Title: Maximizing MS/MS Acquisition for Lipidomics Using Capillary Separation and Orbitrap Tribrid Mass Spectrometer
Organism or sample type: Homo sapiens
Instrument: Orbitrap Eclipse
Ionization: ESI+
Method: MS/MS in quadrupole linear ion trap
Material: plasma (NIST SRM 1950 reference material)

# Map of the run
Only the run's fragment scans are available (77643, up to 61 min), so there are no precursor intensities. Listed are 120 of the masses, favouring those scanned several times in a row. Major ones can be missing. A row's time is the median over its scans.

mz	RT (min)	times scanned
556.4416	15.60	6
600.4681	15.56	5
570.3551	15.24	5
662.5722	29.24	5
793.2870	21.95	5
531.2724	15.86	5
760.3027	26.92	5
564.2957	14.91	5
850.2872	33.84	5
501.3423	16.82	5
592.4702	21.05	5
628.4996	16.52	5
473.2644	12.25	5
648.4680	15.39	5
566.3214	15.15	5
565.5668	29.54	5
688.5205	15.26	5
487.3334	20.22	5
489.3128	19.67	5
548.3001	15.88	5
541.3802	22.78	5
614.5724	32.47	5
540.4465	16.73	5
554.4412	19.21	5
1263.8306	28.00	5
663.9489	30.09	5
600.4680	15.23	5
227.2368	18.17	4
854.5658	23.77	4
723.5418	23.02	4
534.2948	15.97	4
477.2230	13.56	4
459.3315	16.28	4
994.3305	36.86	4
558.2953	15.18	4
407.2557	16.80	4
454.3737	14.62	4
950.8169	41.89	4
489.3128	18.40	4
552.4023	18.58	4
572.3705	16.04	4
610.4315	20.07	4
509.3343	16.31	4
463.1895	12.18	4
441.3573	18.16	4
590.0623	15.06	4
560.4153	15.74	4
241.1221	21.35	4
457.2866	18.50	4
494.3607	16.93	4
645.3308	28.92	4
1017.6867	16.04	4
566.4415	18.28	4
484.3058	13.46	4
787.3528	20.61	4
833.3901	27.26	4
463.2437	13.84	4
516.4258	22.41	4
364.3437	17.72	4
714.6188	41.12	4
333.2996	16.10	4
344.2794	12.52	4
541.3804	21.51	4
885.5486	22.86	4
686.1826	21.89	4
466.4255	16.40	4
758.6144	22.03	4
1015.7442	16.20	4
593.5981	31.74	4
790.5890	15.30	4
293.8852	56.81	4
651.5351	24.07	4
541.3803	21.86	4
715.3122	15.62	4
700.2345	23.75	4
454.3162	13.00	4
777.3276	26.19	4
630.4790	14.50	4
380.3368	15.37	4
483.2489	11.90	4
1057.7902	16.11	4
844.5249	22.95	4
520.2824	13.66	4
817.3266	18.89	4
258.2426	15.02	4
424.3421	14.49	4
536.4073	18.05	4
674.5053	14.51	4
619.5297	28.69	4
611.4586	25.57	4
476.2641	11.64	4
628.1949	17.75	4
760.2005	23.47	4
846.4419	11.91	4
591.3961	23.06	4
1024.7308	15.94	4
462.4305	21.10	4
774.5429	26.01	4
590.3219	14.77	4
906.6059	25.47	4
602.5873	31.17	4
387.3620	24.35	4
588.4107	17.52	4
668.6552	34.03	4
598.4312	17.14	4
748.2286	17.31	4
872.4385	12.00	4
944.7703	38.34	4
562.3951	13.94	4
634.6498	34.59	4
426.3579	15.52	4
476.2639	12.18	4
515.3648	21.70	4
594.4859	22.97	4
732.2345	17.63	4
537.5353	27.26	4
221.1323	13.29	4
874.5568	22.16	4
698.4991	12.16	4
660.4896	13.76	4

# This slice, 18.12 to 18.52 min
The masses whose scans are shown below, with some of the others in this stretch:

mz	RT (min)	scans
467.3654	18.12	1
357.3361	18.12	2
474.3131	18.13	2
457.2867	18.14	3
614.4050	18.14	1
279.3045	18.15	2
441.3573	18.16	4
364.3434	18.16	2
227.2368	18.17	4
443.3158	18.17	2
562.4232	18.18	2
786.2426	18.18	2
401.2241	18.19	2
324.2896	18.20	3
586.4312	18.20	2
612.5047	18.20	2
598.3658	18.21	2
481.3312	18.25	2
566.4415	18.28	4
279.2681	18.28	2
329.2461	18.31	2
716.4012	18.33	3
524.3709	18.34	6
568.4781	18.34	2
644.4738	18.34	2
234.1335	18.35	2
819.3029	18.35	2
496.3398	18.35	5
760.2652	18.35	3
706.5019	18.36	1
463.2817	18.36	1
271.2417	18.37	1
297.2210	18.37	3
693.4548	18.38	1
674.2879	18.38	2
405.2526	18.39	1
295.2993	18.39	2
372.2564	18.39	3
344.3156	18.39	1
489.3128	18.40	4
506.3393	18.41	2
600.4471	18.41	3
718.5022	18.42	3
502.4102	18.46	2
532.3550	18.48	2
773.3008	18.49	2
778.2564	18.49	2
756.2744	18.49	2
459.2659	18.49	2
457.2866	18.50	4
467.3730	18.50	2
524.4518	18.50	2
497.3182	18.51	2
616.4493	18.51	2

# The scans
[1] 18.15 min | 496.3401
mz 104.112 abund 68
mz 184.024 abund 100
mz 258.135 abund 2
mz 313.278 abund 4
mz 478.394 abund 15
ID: Ion formula C24H51NO7P+; adduct and structure open.

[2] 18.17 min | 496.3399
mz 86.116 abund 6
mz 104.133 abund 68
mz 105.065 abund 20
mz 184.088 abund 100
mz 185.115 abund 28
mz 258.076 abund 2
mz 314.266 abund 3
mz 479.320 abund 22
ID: Ion formula C24H51NO7P+; adduct and structure open. A better scan would help confirm this.

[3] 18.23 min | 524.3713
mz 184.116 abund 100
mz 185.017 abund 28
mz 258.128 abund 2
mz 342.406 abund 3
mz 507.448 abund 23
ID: Ion formula C26H55NO7P+; adduct and structure open. A better scan would help confirm this. Some main peaks are unassigned, so the spectrum may be mixed.

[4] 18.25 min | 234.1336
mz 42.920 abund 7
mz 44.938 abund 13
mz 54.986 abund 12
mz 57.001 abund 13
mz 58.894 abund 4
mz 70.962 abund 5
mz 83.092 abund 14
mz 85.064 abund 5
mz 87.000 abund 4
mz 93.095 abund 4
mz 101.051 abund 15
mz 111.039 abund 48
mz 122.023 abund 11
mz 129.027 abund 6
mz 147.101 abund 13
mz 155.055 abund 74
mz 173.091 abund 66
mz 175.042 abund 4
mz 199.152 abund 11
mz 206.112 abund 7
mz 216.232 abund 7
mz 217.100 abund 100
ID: Tentative composition C10H20NO5+. Some main peaks are unassigned, so the spectrum may be mixed.

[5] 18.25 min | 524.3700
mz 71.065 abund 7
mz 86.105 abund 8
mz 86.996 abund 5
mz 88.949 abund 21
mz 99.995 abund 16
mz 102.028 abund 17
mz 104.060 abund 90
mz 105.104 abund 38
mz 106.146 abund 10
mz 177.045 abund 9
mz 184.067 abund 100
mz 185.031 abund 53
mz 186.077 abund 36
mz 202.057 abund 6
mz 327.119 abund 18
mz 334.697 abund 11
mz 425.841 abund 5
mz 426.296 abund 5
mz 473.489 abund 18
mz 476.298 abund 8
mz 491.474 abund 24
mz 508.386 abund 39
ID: Tentative composition C26H55NO7P+. Some main peaks are unassigned, so the spectrum may be mixed.

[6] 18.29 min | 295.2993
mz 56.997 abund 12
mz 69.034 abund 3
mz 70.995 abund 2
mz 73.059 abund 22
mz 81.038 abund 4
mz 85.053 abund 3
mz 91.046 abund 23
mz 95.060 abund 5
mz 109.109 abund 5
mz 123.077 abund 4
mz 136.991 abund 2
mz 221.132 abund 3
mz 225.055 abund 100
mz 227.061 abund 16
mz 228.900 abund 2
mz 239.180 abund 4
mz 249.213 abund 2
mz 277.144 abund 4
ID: Tentative composition C20H39O+. A better scan would help confirm this. Some main peaks are unassigned, so the spectrum may be mixed.

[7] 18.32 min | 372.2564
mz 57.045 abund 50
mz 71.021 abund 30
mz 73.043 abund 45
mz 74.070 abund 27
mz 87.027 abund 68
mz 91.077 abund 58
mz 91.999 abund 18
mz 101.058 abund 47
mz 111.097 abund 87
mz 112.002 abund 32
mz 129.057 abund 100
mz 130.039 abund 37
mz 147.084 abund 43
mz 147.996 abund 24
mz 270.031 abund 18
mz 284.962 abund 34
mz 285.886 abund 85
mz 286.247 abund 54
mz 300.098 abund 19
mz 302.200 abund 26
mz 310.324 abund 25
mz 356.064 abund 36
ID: Unassigned.

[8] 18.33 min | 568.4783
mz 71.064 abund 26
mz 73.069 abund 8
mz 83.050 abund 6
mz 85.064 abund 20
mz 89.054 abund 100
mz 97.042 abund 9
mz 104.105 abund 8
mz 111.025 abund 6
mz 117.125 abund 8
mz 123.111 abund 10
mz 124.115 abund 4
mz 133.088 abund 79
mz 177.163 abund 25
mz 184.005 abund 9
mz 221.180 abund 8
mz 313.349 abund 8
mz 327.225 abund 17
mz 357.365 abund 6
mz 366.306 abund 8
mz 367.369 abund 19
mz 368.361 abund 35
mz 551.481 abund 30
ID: Ion formula C30H66NO8+; adduct and structure open. A better scan would help confirm this.

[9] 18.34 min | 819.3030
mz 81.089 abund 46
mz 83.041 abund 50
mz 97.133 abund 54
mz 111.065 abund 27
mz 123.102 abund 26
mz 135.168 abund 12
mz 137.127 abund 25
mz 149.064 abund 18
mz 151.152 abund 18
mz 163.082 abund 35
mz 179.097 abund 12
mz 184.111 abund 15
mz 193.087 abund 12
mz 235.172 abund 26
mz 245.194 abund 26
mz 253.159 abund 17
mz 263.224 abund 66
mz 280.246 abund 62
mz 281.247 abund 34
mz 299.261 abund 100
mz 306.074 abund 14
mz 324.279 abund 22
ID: Tentative composition C35H51N2O20+. Another ion of the same compound would help confirm this. Some main peaks are unassigned, so the spectrum may be mixed.

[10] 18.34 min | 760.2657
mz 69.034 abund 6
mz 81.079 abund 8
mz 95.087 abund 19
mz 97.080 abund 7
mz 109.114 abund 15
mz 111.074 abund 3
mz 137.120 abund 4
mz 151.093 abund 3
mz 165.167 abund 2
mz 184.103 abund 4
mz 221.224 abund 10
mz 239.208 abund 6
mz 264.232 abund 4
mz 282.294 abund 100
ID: Tentative composition C33H46NO19+.

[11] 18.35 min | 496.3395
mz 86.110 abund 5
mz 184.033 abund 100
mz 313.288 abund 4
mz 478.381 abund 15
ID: Ion formula C24H51NO7P+; adduct and structure open. A better scan would help confirm this. Some main peaks are unassigned, so the spectrum may be mixed.

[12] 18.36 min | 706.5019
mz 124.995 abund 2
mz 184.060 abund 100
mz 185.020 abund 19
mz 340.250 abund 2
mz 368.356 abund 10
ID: Ranked ion formulas (unconfirmed): C37H73NO9P+, score 0.61. The first would be C37H72NO9P as [M+H]+. Under C37H73NO9P+: fragment formulas: 185.020 C4H10O6P+, 184.060 C8H10NO4+.

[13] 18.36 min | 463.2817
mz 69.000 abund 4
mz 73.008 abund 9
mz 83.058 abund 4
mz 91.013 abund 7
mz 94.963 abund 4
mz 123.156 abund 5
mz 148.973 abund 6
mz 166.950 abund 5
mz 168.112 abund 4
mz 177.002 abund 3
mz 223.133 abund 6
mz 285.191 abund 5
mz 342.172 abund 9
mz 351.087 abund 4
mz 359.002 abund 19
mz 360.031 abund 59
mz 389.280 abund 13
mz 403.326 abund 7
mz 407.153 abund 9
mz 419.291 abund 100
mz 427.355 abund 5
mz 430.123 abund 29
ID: Neutral losses: CO2 to 419.291, C2H2O3 to 389.280.

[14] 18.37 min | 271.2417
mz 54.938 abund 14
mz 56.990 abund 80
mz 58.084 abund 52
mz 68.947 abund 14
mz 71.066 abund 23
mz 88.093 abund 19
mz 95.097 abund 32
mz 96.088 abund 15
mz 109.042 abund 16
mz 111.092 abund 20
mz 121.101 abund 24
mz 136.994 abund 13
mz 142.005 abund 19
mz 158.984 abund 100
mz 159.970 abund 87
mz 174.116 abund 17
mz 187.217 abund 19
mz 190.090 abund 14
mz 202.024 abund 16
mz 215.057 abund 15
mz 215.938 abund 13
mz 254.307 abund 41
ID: Not annotated.

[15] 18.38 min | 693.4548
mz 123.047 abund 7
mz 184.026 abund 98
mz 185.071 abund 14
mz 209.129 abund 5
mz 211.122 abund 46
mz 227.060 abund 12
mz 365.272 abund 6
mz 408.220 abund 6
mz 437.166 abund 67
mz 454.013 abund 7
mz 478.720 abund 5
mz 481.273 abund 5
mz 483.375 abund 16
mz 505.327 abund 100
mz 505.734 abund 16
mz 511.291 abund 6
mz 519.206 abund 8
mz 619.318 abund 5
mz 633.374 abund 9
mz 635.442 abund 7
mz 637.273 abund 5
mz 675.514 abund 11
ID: Ion formula C37H66NaO10+; adduct and structure open. Another ion of the same compound would help confirm this.

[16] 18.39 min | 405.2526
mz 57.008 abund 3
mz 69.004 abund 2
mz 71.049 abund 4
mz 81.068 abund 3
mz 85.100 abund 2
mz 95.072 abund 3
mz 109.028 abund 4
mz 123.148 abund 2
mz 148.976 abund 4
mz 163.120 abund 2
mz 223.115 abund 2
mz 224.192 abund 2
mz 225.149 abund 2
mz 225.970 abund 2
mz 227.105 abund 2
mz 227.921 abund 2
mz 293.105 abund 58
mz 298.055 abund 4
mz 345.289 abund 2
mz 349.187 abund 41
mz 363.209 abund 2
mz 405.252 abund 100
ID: Unassigned.

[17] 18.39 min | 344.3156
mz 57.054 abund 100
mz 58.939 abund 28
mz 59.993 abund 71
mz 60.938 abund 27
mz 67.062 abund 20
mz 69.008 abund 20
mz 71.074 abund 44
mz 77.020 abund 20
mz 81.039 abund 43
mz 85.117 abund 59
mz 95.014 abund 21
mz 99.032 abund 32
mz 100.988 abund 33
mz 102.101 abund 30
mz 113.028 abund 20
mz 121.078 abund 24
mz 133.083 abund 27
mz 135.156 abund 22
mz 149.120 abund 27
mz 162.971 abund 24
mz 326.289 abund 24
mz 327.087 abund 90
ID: Tentative composition C20H42NO3+.

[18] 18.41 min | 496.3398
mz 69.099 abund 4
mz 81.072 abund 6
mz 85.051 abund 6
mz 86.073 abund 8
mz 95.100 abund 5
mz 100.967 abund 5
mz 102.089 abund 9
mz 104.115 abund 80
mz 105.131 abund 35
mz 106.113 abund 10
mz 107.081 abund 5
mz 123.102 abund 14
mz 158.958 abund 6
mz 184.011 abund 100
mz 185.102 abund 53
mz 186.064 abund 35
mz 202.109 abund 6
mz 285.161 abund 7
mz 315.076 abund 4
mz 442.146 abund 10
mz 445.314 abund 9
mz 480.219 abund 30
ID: Ion formula C24H51NO7P+; adduct and structure open. A better scan would help confirm this. Some main peaks are unassigned, so the spectrum may be mixed.

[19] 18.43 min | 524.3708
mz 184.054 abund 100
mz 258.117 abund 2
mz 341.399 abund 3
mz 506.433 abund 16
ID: Tentative composition C26H55NO7P+. A better scan would help confirm this. Some main peaks are unassigned, so the spectrum may be mixed.

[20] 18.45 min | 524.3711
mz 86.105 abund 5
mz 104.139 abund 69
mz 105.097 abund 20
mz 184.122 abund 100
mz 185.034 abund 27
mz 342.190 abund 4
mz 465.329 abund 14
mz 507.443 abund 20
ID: Tentative composition C26H55NO7P+. A better scan would help confirm this. Some main peaks are unassigned, so the spectrum may be mixed.

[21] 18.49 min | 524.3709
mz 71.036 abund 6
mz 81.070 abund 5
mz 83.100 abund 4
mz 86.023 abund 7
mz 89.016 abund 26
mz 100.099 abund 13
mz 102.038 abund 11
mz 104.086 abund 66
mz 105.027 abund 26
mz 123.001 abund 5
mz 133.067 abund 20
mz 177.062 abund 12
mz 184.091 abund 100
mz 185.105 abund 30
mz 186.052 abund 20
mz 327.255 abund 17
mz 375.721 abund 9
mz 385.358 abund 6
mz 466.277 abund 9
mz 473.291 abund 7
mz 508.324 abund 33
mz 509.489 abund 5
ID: Ion formula C26H55NO7P+; adduct and structure open. A better scan would help confirm this. Some main peaks are unassigned, so the spectrum may be mixed.

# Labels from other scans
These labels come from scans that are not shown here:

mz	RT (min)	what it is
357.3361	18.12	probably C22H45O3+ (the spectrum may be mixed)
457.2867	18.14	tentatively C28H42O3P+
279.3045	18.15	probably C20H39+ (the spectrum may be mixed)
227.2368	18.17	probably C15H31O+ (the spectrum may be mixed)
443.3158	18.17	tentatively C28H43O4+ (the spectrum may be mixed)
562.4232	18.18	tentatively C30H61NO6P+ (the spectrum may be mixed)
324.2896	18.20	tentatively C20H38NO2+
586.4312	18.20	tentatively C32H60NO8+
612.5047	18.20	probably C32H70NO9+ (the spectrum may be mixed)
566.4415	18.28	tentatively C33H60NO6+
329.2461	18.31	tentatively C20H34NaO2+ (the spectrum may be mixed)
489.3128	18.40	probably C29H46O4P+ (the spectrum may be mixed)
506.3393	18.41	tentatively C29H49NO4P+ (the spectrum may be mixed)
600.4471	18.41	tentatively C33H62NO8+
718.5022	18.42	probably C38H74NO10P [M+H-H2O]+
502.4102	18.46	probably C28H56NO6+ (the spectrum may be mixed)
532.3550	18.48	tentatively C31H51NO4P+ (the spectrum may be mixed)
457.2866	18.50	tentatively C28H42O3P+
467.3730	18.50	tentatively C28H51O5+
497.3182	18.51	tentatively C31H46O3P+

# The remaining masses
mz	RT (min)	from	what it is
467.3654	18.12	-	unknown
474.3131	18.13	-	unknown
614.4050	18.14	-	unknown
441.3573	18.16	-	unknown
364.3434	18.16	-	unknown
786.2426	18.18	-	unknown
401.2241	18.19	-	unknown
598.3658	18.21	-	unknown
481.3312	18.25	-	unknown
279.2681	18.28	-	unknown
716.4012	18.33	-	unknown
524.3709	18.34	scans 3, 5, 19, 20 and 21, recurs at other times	probably C26H55NO7P+ (the spectrum may be mixed) (perhaps background, or a peak's tail)
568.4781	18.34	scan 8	probably C30H66NO8+
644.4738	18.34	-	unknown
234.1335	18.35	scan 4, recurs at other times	tentatively C10H20NO5+ (the spectrum may be mixed) (perhaps background, or a peak's tail)
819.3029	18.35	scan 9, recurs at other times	tentatively C35H51N2O20+ (the spectrum may be mixed) (perhaps background, or a peak's tail)
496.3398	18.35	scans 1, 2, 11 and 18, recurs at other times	probably C24H51NO7P+ (perhaps background, or a peak's tail)
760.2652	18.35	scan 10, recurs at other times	tentatively C33H46NO19+ (perhaps background, or a peak's tail)
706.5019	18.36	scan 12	unknown
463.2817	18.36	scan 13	unknown
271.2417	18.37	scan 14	unknown
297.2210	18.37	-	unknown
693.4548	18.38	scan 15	probably C37H66NaO10+
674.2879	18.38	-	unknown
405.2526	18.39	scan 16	unknown
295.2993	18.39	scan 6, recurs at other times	tentatively C20H39O+ (the spectrum may be mixed) (perhaps background, or a peak's tail)
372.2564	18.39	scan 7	unknown
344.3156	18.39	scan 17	tentatively C20H42NO3+
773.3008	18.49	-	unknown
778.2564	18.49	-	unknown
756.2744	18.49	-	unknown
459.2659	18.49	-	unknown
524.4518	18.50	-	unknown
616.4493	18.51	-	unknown